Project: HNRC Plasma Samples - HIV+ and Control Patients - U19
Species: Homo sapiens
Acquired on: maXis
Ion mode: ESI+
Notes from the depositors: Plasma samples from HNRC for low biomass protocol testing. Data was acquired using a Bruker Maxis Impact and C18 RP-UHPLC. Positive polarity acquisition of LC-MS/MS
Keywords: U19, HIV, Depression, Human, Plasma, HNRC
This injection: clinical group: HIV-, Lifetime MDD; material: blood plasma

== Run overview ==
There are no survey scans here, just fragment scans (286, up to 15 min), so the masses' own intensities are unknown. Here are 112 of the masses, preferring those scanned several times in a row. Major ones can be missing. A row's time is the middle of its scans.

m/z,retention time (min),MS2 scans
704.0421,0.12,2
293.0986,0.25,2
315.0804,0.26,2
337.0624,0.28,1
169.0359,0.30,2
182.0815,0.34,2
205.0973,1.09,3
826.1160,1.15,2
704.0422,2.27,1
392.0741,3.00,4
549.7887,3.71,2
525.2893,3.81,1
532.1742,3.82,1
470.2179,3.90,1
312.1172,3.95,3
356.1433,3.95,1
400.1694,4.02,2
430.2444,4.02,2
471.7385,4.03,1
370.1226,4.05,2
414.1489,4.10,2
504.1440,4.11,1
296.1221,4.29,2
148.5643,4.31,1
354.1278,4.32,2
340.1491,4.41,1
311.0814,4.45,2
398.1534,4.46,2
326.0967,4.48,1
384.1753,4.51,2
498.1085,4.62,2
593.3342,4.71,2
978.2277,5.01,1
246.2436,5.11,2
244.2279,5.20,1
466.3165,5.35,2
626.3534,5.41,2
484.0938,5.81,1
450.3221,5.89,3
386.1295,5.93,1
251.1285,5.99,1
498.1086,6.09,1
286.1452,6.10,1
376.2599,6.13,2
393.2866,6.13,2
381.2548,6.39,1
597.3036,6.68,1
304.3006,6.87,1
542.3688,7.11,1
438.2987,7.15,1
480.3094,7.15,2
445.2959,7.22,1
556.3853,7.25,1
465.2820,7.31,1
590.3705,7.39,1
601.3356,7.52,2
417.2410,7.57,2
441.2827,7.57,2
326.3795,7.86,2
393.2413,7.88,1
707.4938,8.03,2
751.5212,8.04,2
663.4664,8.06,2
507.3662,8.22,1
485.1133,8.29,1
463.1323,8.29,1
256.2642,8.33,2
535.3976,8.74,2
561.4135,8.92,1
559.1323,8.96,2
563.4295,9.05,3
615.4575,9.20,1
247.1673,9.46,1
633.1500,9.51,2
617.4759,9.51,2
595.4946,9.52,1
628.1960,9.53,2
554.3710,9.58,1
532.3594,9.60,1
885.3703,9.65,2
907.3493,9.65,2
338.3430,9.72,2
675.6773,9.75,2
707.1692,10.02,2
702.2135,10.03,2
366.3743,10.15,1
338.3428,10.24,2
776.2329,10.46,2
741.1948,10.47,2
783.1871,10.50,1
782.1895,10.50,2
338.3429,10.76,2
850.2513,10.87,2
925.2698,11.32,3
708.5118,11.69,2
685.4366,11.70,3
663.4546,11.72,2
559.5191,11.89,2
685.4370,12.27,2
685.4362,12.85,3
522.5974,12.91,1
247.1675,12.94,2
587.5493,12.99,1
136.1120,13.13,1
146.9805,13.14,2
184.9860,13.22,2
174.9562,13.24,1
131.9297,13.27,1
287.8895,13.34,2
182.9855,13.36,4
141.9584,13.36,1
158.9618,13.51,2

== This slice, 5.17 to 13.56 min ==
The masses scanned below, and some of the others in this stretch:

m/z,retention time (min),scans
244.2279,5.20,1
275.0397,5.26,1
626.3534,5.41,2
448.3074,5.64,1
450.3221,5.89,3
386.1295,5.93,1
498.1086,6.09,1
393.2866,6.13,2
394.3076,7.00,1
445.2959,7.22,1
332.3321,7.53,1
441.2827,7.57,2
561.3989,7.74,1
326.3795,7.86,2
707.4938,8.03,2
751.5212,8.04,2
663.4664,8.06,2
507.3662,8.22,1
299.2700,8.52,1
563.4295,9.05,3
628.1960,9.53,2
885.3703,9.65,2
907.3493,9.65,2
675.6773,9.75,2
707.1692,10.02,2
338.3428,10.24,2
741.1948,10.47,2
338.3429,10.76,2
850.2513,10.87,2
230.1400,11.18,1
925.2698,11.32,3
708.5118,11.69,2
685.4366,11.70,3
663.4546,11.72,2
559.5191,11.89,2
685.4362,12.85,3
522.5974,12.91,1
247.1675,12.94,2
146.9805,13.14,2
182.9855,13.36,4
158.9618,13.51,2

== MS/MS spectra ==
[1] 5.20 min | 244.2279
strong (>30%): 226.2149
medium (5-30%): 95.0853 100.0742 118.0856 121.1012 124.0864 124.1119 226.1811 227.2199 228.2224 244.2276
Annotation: Best ion formula, uncertain: C14H30NO2+. This spectrum alone may not be enough to confirm it.

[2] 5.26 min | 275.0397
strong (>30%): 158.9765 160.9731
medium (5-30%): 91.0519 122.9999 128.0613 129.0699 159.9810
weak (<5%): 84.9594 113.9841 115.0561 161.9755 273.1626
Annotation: Best ion formula, uncertain: C16H13Cl2+. Estimated probability 0.80.

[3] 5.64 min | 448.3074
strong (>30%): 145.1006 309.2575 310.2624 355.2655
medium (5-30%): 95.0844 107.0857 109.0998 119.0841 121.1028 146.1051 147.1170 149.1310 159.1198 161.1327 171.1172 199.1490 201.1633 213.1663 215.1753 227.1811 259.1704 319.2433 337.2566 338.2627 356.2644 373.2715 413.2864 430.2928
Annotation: Fragments with one fitting formula: 171.1172 C13H15+, 161.1327 C12H17+, 147.1170 C11H15+, 145.1006 C11H13+, 107.0857 C8H11+.

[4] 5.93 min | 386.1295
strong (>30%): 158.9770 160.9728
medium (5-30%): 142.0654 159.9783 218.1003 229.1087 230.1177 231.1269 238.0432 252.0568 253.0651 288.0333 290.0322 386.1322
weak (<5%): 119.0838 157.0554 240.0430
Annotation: The ion is C18H20N5O3S+. This scan alone may not settle the call. Much of the strong signal is not assigned to this ion.

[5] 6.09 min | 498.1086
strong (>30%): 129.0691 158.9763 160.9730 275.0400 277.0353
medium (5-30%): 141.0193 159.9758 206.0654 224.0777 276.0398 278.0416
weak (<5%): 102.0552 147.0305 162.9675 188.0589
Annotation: Best ion formula, uncertain: C23H26Cl2NO7+. Estimated probability 0.59.
Possible structures for C23H25Cl2NO7 [M+H]+ (probability):
CN(OC1OC(C(=O)O)C(O)C(O)C1O)C1CCC(c2ccc(Cl)c(Cl)c2)c2ccccc21: 0.09
CON(C1CCC(c2ccc(Cl)c(Cl)c2)c2ccccc21)C1OC(C(=O)O)C(O)C(O)C1O (in silico): 0.07
none of these: 0.84

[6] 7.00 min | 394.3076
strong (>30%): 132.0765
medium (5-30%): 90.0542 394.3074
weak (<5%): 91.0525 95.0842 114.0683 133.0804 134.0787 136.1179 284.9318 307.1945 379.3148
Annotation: Likely formula C22H39N3O3 ([M+H]+, ion C22H40N3O3+). This scan alone may not settle the call. Estimated probability 0.89.

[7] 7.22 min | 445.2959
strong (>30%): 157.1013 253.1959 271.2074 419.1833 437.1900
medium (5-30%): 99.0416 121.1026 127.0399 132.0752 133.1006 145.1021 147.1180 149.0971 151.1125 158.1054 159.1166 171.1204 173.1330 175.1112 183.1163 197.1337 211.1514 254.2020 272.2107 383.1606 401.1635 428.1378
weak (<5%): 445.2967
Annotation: Best ion formula, uncertain: C27H41O5+. This spectrum alone may not be enough to confirm it.

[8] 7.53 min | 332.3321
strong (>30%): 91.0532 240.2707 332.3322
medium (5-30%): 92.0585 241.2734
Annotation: The ion is C23H42N+. This scan alone may not settle the call.

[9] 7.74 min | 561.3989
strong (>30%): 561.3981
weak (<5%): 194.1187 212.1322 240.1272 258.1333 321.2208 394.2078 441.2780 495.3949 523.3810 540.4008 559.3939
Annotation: Best ion formula, uncertain: C28H58NaO9+. Another ion of the same compound would help confirm this.

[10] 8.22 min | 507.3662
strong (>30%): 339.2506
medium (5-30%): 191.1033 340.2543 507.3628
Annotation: Best ion formula, uncertain: C28H52NaO6+. Estimated probability 0.67.

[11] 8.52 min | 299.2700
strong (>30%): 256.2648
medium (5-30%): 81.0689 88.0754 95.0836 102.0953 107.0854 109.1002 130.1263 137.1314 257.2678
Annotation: Fragments with one fitting formula: 107.0854 C8H11+, 88.0754 C4H10NO+.

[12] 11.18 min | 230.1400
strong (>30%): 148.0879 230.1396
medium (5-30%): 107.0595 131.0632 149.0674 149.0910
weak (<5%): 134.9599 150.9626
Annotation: The ion is C12H16N5+. This scan alone may not settle the call.

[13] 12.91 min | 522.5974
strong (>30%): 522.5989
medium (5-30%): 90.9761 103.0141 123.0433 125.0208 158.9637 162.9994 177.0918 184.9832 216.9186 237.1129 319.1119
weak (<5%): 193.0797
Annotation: Best ion formula, uncertain: C36H76N+. This scan alone may not settle the call.

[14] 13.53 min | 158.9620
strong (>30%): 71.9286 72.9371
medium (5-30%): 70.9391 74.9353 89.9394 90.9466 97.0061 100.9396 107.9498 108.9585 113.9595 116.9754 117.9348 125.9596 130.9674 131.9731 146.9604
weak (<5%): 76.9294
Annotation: Likely salt cluster ion. Estimated probability 0.80.

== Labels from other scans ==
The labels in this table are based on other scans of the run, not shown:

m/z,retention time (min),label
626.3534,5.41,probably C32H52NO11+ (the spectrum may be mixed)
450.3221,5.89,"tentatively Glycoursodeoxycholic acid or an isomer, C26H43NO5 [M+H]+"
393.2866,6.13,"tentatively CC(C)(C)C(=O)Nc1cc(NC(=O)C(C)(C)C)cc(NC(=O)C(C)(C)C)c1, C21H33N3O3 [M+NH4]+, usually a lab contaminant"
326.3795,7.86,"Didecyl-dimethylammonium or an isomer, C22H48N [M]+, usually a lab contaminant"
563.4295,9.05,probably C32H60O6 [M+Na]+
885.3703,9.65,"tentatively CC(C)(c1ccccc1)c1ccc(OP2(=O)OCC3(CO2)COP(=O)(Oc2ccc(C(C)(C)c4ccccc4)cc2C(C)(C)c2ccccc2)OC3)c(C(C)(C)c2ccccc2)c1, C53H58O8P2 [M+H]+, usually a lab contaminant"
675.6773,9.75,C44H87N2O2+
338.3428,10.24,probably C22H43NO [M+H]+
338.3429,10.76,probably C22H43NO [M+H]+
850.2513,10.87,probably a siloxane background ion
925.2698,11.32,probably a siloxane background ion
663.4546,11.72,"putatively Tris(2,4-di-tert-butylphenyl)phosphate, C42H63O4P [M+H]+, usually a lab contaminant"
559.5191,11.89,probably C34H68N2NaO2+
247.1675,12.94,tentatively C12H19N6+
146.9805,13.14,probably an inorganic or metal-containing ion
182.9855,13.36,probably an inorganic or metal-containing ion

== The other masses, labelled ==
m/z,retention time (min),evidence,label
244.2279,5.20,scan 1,tentatively C14H30NO2+
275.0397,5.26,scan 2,tentatively C16H13Cl2+
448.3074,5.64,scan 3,no label
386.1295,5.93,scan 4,probably C18H20N5O3S+ (the spectrum may be mixed)
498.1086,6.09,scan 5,tentatively C23H26Cl2NO7+
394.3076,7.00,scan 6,probably C22H39N3O3 [M+H]+
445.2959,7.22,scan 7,tentatively C27H41O5+
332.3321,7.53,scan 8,probably C23H42N+
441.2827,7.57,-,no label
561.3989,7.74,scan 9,tentatively C28H58NaO9+
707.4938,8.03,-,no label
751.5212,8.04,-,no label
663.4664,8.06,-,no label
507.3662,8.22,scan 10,tentatively C28H52NaO6+
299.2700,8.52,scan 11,no label
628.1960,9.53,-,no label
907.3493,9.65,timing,"probably [M+Na]+ of the molecule that gives 885.3703 (C53H58O8P2), usually a lab contaminant"
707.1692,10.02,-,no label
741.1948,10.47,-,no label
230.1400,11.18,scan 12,probably C12H16N5+
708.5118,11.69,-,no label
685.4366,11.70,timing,"probably [M+Na]+ of the molecule that gives 663.4546 (putatively Tris(2,4-di-tert-butylphenyl)phosphate), usually a lab contaminant"
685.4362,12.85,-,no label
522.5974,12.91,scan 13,tentatively C36H76N+
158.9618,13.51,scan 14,probably a salt cluster ion

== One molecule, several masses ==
- At 9.65 min, 2 masses probably come from one molecule, tentatively CC(C)(c1ccccc1)c1ccc(OP2(=O)OCC3(CO2)COP(=O)(Oc2ccc(C(C)(C)c4ccccc4)cc2C(C)(C)c2ccccc2)OC3)c(C(C)(C)c2ccccc2)c1 (C53H58O8P2), usually a lab contaminant: 885.3703 [M+H]+ and 907.3493 [M+Na]+.
- At 11.72 min, 2 masses probably come from one molecule, putatively Tris(2,4-di-tert-butylphenyl)phosphate (C42H63O4P), usually a lab contaminant: 663.4546 [M+H]+ and 685.4366 [M+Na]+.